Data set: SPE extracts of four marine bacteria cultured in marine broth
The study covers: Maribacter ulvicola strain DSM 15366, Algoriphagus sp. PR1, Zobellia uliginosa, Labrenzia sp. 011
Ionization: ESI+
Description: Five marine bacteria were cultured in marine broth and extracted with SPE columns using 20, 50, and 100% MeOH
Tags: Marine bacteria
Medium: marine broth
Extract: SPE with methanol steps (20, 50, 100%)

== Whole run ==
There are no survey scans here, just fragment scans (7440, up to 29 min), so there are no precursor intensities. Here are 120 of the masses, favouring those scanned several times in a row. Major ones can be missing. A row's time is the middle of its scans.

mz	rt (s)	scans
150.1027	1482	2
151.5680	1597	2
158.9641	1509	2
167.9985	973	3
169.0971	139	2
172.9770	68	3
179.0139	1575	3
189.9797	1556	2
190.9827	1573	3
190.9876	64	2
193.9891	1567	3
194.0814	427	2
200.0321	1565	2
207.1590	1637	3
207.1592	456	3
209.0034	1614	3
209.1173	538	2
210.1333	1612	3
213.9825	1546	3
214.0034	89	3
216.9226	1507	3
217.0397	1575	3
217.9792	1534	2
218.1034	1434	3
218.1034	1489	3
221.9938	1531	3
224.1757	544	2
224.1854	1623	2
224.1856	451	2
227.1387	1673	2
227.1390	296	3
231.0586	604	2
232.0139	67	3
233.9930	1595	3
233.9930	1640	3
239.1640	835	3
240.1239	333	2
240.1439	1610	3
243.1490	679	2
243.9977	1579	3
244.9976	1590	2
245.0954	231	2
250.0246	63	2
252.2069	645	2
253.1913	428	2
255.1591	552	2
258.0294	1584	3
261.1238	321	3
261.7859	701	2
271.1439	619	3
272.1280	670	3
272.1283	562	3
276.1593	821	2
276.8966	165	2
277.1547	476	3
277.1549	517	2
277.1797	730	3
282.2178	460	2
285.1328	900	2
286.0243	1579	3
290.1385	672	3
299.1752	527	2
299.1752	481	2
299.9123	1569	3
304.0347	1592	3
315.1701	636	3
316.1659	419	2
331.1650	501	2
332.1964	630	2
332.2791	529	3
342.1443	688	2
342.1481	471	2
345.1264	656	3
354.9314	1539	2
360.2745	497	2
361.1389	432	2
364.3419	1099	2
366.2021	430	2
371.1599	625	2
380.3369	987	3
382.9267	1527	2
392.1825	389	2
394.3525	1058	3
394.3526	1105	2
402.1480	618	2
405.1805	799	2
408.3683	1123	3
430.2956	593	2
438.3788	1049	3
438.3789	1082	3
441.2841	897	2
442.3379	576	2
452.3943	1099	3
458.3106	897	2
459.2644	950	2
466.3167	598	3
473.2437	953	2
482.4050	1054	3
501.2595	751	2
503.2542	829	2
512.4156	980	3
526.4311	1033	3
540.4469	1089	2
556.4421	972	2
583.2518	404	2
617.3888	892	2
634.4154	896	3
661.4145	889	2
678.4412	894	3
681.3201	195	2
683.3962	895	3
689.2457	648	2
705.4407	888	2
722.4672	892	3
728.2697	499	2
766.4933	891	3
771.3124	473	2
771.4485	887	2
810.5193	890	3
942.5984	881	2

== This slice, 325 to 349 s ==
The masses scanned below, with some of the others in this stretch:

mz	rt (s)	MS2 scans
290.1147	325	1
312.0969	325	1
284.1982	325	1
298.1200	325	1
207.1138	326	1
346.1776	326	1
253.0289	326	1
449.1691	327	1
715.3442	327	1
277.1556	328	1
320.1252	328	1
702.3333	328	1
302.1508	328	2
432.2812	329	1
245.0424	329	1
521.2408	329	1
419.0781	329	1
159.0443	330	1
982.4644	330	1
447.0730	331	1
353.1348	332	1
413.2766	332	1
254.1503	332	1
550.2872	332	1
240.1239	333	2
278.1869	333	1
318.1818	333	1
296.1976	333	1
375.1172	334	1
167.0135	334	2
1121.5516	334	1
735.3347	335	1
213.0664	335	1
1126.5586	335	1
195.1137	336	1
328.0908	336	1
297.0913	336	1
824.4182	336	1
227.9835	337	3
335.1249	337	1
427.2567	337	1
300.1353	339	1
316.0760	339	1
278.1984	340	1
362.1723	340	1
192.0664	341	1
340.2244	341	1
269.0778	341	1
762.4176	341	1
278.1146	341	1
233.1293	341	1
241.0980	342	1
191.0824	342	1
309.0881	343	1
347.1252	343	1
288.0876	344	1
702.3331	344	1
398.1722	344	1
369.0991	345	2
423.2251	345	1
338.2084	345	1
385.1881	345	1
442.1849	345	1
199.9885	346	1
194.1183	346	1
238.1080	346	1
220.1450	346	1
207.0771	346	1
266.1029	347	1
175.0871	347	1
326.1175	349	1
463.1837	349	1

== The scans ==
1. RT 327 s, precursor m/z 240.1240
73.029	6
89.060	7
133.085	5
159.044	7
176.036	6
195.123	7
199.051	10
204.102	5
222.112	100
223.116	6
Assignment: Best ion formula, uncertain: C12H18NO4+. A better scan would help confirm this.
Candidates for C12H17NO4 [M+H]+, with the chance of each: Methyldopate, CCOC(=O)C(C)(N)Cc1ccc(O)c(O)c1 0.27 | none of these 0.73
Fragment ions: 222.112 C12H16NO3+ | 204.102 C12H14NO2+ | 159.044 C10H7O2+ | 133.085 C6H13O3+ | 89.060 C4H9O2+ | 73.029 C3H5O2+

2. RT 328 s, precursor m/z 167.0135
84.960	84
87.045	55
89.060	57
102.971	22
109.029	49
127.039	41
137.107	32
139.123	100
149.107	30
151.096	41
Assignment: Not annotated.

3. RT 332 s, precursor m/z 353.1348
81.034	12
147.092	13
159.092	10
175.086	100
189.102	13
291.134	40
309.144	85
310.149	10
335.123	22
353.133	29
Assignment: Tentatively Cc1cc2nc(C(=O)O)c(=O)n(CC(O)C(O)C(O)CO)c2cc1C (C16H20N2O7, [M+H]+).
Candidates for C16H20N2O7 [M+H]+, with the chance of each: Cc1cc2nc(C(=O)O)c(=O)n(CC(O)C(O)C(O)CO)c2cc1C 0.68 | none of these 0.32
Fragment ions: 353.133 C16H21N2O7+ (precursor) | 335.123 C16H19N2O6+ | 309.144 C15H21N2O5+ | 291.134 C15H19N2O4+ | 189.102 C11H13N2O+ | 175.086 C10H11N2O+ | 159.092 C10H11N2+ | 147.092 C9H11N2+ | 81.034 C5H5O+

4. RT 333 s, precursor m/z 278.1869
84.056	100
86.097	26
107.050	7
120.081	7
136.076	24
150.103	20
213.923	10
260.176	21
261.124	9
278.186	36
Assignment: Best ion formula, uncertain: C15H24N3O2+.
Fragment ions: 278.186 C15H24N3O2+ (precursor) | 260.176 C15H22N3O+ | 150.103 C8H12N3+ | 136.076 C8H10NO+ | 120.081 C8H10N+ | 107.050 C7H7O+ | 86.097 C5H12N+ | 84.056 C3H6N3+

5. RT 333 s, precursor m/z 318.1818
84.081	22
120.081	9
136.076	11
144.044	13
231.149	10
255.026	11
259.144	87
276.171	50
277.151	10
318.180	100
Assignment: Ion C17H24N3O3+, likely [M+H]+ of C17H23N3O3; structure open.
Candidates for C17H23N3O3 [M+H]+, with the chance of each: CC(=O)NCCCCC1NC(=O)C(Cc2ccccc2)NC1=O (in silico) 0.17 | none of these 0.83
Fragment ions: 318.180 C17H24N3O3+ (precursor) | 276.171 C15H22N3O2+ | 259.144 C15H19N2O2+ | 231.149 C14H19N2O+ | 144.044 C9H6NO+ | 136.076 C8H10NO+ | 120.081 C8H10N+ | 84.081 C5H10N+

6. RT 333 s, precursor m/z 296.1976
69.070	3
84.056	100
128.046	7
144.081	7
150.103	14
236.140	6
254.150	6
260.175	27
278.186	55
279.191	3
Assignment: Mass differences fit H2O to 278.186, 2 H2O to 260.175. Formula candidates: C15H26N3O3+ 0.84. The first would be C15H25N3O3 as [M+H]+. Under C15H26N3O3+: fragment formulas: 278.186 C15H24N3O2+, 260.175 C15H22N3O+, 254.150 C12H20N3O3+, 236.140 C12H18N3O2+, 150.103 C8H12N3+, 144.081 C10H10N+, 128.046 C4H6N3O2+, 84.056 C3H6N3+.

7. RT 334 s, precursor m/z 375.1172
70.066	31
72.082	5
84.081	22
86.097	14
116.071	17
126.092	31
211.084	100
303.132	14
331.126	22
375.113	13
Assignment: Appears at about the same time as scan 3, and the two masses fit one molecule, C16H20N2O7, as [M+H]+ there and [M+Na]+ here. Tentatively Cc1cc2nc(C(=O)O)c(=O)n(CC(O)C(O)C(O)CO)c2cc1C (C16H20N2O7, [M+Na]+). This ion alone may not settle the call.
Fragment ions: 375.113 C16H20N2NaO7+ (precursor) | 331.126 C15H20N2NaO5+ | 303.132 C14H20N2NaO4+ | 211.084 C11H12N2NaO+ | 126.092 C7H12NO+ | 116.071 C5H10NO2+ | 86.097 C5H12N+ | 84.081 C5H10N+ | 72.082 C4H10N+ | 70.066 C4H8N+

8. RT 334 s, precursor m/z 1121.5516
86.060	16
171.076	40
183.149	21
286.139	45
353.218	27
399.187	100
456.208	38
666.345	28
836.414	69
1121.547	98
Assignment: Low-mass fragments fit 171.076 C7H11N2O3+, 86.060 C4H8NO+.

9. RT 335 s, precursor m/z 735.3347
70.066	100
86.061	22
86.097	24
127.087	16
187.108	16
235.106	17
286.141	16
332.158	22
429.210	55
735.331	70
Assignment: Low-mass fragments fit 127.087 C6H11N2O+, 86.097 C5H12N+, 86.061 C4H8NO+, 70.066 C4H8N+. Possible markers: 86.097 (leucine or isoleucine immonium), 70.066 (proline immonium).

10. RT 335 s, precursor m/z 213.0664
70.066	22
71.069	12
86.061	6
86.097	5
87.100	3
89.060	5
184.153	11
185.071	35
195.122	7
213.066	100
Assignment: Best ion formula, uncertain: C12H9N2O2+.

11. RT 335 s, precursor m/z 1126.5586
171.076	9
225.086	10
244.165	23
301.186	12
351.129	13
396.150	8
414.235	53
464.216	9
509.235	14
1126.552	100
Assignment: Low-mass fragments fit 171.076 C7H11N2O3+.

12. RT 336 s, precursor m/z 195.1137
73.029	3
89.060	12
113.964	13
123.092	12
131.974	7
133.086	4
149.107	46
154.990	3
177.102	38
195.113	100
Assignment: Ion formula C10H15N2O2+; adduct and structure open.
Candidates for C10H14N2O2 [M+H]+, with the chance of each: 3-ethyl-4-(1H-imidazol-5-ylmethyl)oxolan-2-one, CCC1C(=O)OCC1Cc1cnc[nH]1 0.11 | Laccarin, CC(O)=C1C(O)=NC2C1=NCCC2C 0.07 | 3-(4,5,6,7-tetrahydro-1H-benzimidazol-2-yl)propanoic acid, O=C(O)CCc1nc2c([nH]1)CCCC2 0.04 | none of these 0.78
Fragment ions: 195.113 C10H15N2O2+ (precursor) | 177.102 C10H13N2O+ | 149.107 C9H13N2+ | 123.092 C7H11N2+ | 73.029 C3H5O2+

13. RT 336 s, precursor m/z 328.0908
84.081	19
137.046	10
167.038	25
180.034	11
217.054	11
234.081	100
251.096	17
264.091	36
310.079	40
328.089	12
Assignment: Mass differences fit H2O to 310.079. Low-mass fragments fit 84.081 C5H10N+. Possible markers: 84.081 (lysine or pipecolate immonium).

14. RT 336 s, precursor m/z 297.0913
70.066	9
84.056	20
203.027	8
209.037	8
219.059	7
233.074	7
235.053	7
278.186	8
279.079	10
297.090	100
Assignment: Mass differences fit CH2O2 + H2O to 233.074. Low-mass fragments fit 70.066 C4H8N+. Possible markers: 70.066 (proline immonium). Formula candidates: C13H17N2O4S+ 0.24.

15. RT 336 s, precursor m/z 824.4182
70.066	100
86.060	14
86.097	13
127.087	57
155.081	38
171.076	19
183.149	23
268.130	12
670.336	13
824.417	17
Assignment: Ion C36H58N9O13+, likely [M+H]+ of C36H57N9O13; structure open.
Fragment ions: 824.417 C36H58N9O13+ (precursor) | 183.149 C10H19N2O+ | 171.076 C7H11N2O3+ | 155.081 C7H11N2O2+ | 127.087 C6H11N2O+ | 86.097 C5H12N+ | 86.060 C4H8NO+ | 70.066 C4H8N+

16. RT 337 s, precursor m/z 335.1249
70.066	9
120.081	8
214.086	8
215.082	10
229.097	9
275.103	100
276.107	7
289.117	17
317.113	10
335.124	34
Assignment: Best ion formula, uncertain: C16H19N2O6+.
Candidates for C16H18N2O6 [M+H]+, with the chance of each: COCC(=O)N1CC2CC1C(=O)N(CC(=O)O)c1ccccc1O2 0.12 | none of these 0.88
Fragment ions: 335.124 C16H19N2O6+ (precursor) | 317.113 C16H17N2O5+ | 289.117 C15H17N2O4+ | 275.103 C14H15N2O4+ | 229.097 C13H13N2O2+ | 215.082 C12H11N2O2+ | 214.086 C13H12NO2+ | 120.081 C8H10N+ | 70.066 C4H8N+

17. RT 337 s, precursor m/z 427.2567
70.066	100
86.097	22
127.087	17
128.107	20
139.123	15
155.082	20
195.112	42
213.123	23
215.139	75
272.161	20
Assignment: Ion C20H35N4O6+, likely [M+H]+ of C20H34N4O6; structure open. Likely class: Polypeptides.
Candidates for C20H34N4O6 [M+H]+, with the chance of each: CC(=O)NC(CC(C)C)C(=O)NCC(=O)N1CCCC1C(=O)NC(C(=O)O)C(C)C (in silico) 0.12 | none of these 0.88
Fragment ions: 272.161 C12H22N3O4+ | 215.139 C10H19N2O3+ | 213.123 C10H17N2O3+ | 195.112 C10H15N2O2+ | 155.082 C7H11N2O2+ | 139.123 C8H15N2+ | 128.107 C7H14NO+ | 127.087 C6H11N2O+ | 86.097 C5H12N+ | 70.066 C4H8N+

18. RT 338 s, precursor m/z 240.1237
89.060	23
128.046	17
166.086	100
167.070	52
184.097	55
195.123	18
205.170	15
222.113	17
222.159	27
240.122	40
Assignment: Ion C12H18NO4+, likely [M+H]+ of C12H17NO4; structure open.
Candidates for C12H17NO4 [M+H]+, with the chance of each: Methyldopate, CCOC(=O)C(C)(N)Cc1ccc(O)c(O)c1 0.43 | none of these 0.57
Fragment ions: 240.122 C12H18NO4+ (precursor) | 222.113 C12H16NO3+ | 184.097 C9H14NO3+ | 167.070 C9H11O3+ | 166.086 C9H12NO2+ | 89.060 C4H9O2+

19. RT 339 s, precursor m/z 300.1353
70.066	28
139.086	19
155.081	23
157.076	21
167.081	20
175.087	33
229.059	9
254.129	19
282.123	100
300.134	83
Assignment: [M+H]+ of C16H17N3O3; a weak lead is O=C1C2CC3(O)c4ccccc4NC3N2C(=O)C2CCCN12 or something close to it. Likely class: Indoles and derivatives.
Fragment ions: 300.134 C16H18N3O3+ (precursor) | 282.123 C16H16N3O2+ | 254.129 C15H16N3O+ | 175.087 C10H11N2O+ | 167.081 C8H11N2O2+ | 157.076 C10H9N2+ | 155.081 C7H11N2O2+ | 139.086 C7H11N2O+ | 70.066 C4H8N+

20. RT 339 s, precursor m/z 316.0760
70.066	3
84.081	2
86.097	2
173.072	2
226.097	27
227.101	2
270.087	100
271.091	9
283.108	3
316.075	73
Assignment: Best ion formula, uncertain: C15H14N3O3S+.
Fragment ions: 316.075 C15H14N3O3S+ (precursor) | 270.087 C14H12N3O3+ | 226.097 C13H12N3O+

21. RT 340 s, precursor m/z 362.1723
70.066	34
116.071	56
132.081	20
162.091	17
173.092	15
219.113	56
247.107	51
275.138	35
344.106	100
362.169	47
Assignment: Low-mass fragments fit 173.092 C7H13N2O3+, 132.081 C9H10N+, 116.071 C5H10NO2+, 70.066 C4H8N+. Possible markers: 70.066 (proline immonium).

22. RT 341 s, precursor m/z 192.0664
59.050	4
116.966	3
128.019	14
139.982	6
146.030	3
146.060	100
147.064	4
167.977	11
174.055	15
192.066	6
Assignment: Tentatively 5-hydroxyindole-3-acetic acid, O=C(O)Cc1c[nH]c2ccc(O)cc12 (C10H9NO3, [M+H]+). Likely class: Indoles and derivatives.
Candidates for C10H9NO3 [M+H]+, with the chance of each: 5-hydroxyindole-3-acetic acid, O=C(O)Cc1c[nH]c2ccc(O)cc12 0.54 | (2-oxo-2,3-dihydro-1H-indol-3-yl)acetic acid, O=C(O)CC1C(O)=Nc2ccccc21 0.07 | none of these 0.39
Fragment ions: 192.066 C10H10NO3+ (precursor) | 174.055 C10H8NO2+ | 146.060 C9H8NO+

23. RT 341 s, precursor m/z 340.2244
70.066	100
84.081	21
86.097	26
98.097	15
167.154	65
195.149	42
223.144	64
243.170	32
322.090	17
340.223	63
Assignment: Ion C17H30N3O4+, likely [M+H]+ of C17H29N3O4; structure open.
Fragment ions: 340.223 C17H30N3O4+ (precursor) | 243.170 C12H23N2O3+ | 223.144 C12H19N2O2+ | 195.149 C11H19N2O+ | 167.154 C10H19N2+ | 98.097 C6H12N+ | 86.097 C5H12N+ | 84.081 C5H10N+ | 70.066 C4H8N+

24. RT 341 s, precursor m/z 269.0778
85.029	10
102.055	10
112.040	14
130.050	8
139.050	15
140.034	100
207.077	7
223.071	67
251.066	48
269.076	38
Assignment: [M+H]+ of C11H12N2O6, probably 2-[(3-hydroxypyridine-2-carbonyl)amino]pentanedioic acid, O=C(O)CCC(NC(=O)c1ncccc1O)C(=O)O. Likely class: Carboxylic acids and derivatives.
Candidates for C11H12N2O6 [M+H]+, with the chance of each: 2-[(3-hydroxypyridine-2-carbonyl)amino]pentanedioic acid, O=C(O)CCC(NC(=O)c1ncccc1O)C(=O)O 0.73 | none of these 0.27
Fragment ions: 269.076 C11H13N2O6+ (precursor) | 251.066 C11H11N2O5+ | 223.071 C10H11N2O4+ | 207.077 C10H11N2O3+ | 140.034 C6H6NO3+ | 139.050 C6H7N2O2+ (piece *NC(=O)c1ncccc1O) | 130.050 C5H8NO3+ | 112.040 C5H6NO2+ | 102.055 C4H8NO2+ | 85.029 C4H5O2+

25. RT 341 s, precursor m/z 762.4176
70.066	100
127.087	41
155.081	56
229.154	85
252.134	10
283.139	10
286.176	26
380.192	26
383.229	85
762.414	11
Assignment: Low-mass fragments fit 127.087 C6H11N2O+, 70.066 C4H8N+. Possible markers: 70.066 (proline immonium).

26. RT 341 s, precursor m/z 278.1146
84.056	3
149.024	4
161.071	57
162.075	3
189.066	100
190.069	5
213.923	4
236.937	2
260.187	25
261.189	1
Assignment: Formula candidates: C13H16N3O4+ 0.16.

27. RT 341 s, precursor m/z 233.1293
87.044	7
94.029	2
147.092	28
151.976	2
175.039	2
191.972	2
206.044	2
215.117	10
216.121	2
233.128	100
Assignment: Ion C13H17N2O2+, likely [M+H]+ of C13H16N2O2; structure open.
Candidates for C13H16N2O2 [M+H]+, with the chance of each: 3-(2-ethylbenzimidazol-1-yl)-2-methylpropanoic acid, CCc1nc2ccccc2n1CC(C)C(=O)O 0.07 | CCCn1c(C)cc(C=C(C#N)C(=O)O)c1C 0.04 | O=C(CCCO)N1C=CCC1c1cccnc1 (in silico) 0.04 | none of these 0.85
Fragment ions: 233.128 C13H17N2O2+ (precursor) | 215.117 C13H15N2O+ | 147.092 C9H11N2+ | 94.029 C5H4NO+ | 87.044 C4H7O2+

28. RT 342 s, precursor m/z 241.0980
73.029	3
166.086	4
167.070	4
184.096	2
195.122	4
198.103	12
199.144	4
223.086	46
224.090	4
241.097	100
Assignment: Mass differences fit H2O to 223.086. Formula candidates: C14H13N2O2+ 0.71. The first would be C14H12N2O2 as [M+H]+. Under C14H13N2O2+: fragments: 223.086 C14H11N2O+, 73.029 C3H5O2+.

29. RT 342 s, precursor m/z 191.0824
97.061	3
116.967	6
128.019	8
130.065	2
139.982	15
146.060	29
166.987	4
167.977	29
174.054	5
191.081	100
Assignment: Best ion formula, uncertain: C10H11N2O2+. The call may need more than this one scan.

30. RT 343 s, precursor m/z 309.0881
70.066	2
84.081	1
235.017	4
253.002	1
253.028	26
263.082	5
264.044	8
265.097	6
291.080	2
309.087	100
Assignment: Mass differences fit CO2 to 265.097, CH2O2 to 263.082. Low-mass fragments fit 84.081 C5H10N+, 70.066 C4H8N+.

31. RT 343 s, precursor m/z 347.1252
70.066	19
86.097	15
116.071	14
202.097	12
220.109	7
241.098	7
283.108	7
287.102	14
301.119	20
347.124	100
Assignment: Mass differences fit CH2O2 to 301.119, CH2O2 + H2O to 283.108. Formula candidates: C17H19N2O6+ 0.58. The first would be C17H18N2O6 as [M+H]+. Under C17H19N2O6+: fragments: 301.119 C16H17N2O4+, 287.102 C15H15N2O4+, 283.108 C16H15N2O3+, 241.098 C14H13N2O2+, 116.071 C5H10NO2+, 86.097 C5H12N+, 70.066 C4H8N+.

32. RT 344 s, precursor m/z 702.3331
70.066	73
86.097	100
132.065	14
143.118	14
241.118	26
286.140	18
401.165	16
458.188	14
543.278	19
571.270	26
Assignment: Low-mass fragments fit 132.065 C5H10NO3+, 86.097 C5H12N+, 70.066 C4H8N+. Possible markers: 86.097 (leucine or isoleucine immonium), 70.066 (proline immonium).

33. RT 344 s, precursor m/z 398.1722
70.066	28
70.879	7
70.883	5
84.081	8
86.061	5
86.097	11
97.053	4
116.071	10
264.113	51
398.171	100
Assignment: Low-mass fragments fit 116.071 C5H10NO2+, 86.097 C5H12N+, 86.061 C4H8NO+, 84.081 C5H10N+, 70.066 C4H8N+. Possible markers: 86.097 (leucine or isoleucine immonium), 84.081 (lysine or pipecolate immonium), 70.066 (proline immonium). Formula candidates: C21H24N3O5+ 0.11.

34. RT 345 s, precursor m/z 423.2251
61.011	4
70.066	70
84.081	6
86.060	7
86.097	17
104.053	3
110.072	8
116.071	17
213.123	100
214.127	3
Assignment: Low-mass fragments fit 116.071 C5H10NO2+, 86.097 C5H12N+, 86.060 C4H8NO+, 84.081 C5H10N+, 70.066 C4H8N+. Possible markers: 86.097 (leucine or isoleucine immonium), 70.066 (proline immonium).

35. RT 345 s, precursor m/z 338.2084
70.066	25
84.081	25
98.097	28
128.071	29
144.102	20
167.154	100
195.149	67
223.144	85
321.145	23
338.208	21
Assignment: Ion C17H28N3O4+, likely [M+H]+ of C17H27N3O4; structure open. Likely class: Carboxylic acids and derivatives.
Fragment ions: 338.208 C17H28N3O4+ (precursor) | 223.144 C12H19N2O2+ | 195.149 C11H19N2O+ | 167.154 C10H19N2+ | 144.102 C7H14NO2+ | 128.071 C6H10NO2+ | 98.097 C6H12N+ | 84.081 C5H10N+ | 70.066 C4H8N+

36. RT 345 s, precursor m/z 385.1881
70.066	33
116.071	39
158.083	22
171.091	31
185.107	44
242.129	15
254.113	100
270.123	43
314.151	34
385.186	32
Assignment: Low-mass fragments fit 171.091 C11H11N2+, 116.071 C5H10NO2+, 70.066 C4H8N+. Possible markers: 70.066 (proline immonium).

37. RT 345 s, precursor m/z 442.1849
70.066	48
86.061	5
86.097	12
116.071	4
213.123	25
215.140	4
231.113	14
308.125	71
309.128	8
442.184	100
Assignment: Low-mass fragments fit 116.071 C5H10NO2+, 86.097 C5H12N+, 86.061 C4H8NO+, 70.066 C4H8N+. Possible markers: 86.097 (leucine or isoleucine immonium), 70.066 (proline immonium).

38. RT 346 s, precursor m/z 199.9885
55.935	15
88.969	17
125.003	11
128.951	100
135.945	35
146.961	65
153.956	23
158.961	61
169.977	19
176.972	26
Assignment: Reads as inorganic or metal-containing ion.

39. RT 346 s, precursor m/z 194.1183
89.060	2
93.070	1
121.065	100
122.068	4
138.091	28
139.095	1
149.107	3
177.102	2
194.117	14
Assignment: Ion C11H16NO2+, likely [M+H]+ of C11H15NO2; structure open. Likely class: Phenols.
Candidates for C11H15NO2 [M+H]+, with the chance of each: N-[2-(4-hydroxyphenyl)ethyl]propanamide, CCC(=O)NCCc1ccc(O)cc1 0.48 | none of these 0.52
Fragment ions: 194.117 C11H16NO2+ (precursor) | 138.091 C8H12NO+ | 121.065 C8H9O+

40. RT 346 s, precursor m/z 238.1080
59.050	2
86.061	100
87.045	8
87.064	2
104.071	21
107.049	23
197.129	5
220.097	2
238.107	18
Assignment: Ion C12H16NO4+, likely [M+H]+ of C12H15NO4; structure open. Likely class: Carboxylic acids and derivatives.
Candidates for C12H15NO4 [M+H]+, with the chance of each: 4-[[2-(4-hydroxyphenyl)acetyl]amino]butanoic acid, O=C(O)CCCNC(=O)Cc1ccc(O)cc1 (in silico) 0.14 | 4-[(2-phenoxyacetyl)amino]butanoic acid, O=C(O)CCCNC(=O)COc1ccccc1 0.08 | none of these 0.78
Fragment ions: 238.107 C12H16NO4+ (precursor) | 107.049 C7H7O+ | 104.071 C4H10NO2+ | 87.045 C4H7O2+ | 86.061 C4H8NO+

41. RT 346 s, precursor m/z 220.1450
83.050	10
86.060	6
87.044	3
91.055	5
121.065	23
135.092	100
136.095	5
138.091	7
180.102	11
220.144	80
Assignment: Best ion formula, uncertain: C12H18N3O+.
Fragment ions: 220.144 C12H18N3O+ (precursor) | 138.091 C8H12NO+ | 135.092 C8H11N2+ | 121.065 C8H9O+ | 91.055 C7H7+ | 86.060 C4H8NO+ | 83.050 C5H7O+

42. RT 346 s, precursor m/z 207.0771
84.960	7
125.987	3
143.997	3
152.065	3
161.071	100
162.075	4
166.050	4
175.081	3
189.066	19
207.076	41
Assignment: Ion C10H11N2O3+, likely [M+H]+ of C10H10N2O3; structure open.
Fragment ions: 207.076 C10H11N2O3+ (precursor) | 189.066 C10H9N2O2+ | 161.071 C9H9N2O+

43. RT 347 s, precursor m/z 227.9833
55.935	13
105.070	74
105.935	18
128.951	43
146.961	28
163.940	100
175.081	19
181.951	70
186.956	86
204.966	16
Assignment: Reads as inorganic or metal-containing ion.

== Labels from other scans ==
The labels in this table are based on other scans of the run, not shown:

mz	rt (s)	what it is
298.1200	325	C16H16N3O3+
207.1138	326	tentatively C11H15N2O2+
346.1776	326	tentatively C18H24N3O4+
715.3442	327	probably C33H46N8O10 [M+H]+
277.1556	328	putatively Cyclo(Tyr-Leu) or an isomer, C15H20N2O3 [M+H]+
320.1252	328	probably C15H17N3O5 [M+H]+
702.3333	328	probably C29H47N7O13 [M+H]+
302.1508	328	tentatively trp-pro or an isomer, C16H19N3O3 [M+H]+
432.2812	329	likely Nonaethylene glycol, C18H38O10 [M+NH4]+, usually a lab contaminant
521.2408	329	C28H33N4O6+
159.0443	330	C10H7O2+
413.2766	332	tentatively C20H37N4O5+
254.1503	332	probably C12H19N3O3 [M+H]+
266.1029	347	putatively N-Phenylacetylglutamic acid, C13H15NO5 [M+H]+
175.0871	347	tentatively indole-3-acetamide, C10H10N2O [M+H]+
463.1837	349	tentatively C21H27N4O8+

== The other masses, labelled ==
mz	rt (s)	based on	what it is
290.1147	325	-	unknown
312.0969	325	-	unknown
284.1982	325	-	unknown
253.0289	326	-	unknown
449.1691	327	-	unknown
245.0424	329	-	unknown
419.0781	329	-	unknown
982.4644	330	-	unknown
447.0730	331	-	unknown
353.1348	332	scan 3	tentatively Cc1cc2nc(C(=O)O)c(=O)n(CC(O)C(O)C(O)CO)c2cc1C, C16H20N2O7 [M+H]+
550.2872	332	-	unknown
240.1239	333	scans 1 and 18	probably C12H17NO4 [M+H]+
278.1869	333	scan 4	tentatively C15H24N3O2+
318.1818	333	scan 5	probably C17H23N3O3 [M+H]+
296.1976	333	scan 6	unknown
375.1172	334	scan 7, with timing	probably [M+Na]+ of the molecule that gives 353.1348 (C16H20N2O7)
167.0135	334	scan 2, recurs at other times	unknown (perhaps background, or a peak's tail)
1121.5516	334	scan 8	unknown
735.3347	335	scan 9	unknown
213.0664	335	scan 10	tentatively C12H9N2O2+
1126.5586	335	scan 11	unknown
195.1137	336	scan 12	C10H15N2O2+
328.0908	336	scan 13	unknown
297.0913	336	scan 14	unknown
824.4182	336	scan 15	probably C36H57N9O13 [M+H]+
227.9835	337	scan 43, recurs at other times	probably an inorganic or metal-containing ion (perhaps background, or a peak's tail)
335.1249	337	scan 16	tentatively C16H19N2O6+
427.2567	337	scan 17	probably C20H34N4O6 [M+H]+
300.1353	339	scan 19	tentatively O=C1C2CC3(O)c4ccccc4NC3N2C(=O)C2CCCN12 or an isomer, C16H17N3O3 [M+H]+
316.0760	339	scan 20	tentatively C15H14N3O3S+
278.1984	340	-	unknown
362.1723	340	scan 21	unknown
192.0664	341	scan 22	tentatively 5-hydroxyindole-3-acetic acid, C10H9NO3 [M+H]+
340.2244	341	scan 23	probably C17H29N3O4 [M+H]+
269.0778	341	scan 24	likely 2-[(3-hydroxypyridine-2-carbonyl)amino]pentanedioic acid, C11H12N2O6 [M+H]+
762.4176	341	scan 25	unknown
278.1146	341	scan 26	unknown
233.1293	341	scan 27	probably C13H16N2O2 [M+H]+
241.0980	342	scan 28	unknown
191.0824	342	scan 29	tentatively C10H11N2O2+
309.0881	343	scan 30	unknown
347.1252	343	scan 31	unknown
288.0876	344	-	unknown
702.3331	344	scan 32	unknown
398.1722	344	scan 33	unknown
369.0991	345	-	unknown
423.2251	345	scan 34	unknown
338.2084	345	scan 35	probably C17H27N3O4 [M+H]+
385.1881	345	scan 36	unknown
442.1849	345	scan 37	unknown
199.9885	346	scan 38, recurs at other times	probably an inorganic or metal-containing ion (perhaps background, or a peak's tail)
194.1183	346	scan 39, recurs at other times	probably C11H15NO2 [M+H]+ (perhaps background, or a peak's tail)
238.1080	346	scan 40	probably C12H15NO4 [M+H]+
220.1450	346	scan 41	tentatively C12H18N3O+
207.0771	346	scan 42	probably C10H10N2O3 [M+H]+
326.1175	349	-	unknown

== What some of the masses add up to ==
- At 332 s, 2 masses probably come from one molecule, tentatively Cc1cc2nc(C(=O)O)c(=O)n(CC(O)C(O)C(O)CO)c2cc1C (C16H20N2O7): 353.1348 [M+H]+ and 375.1172 [M+Na]+.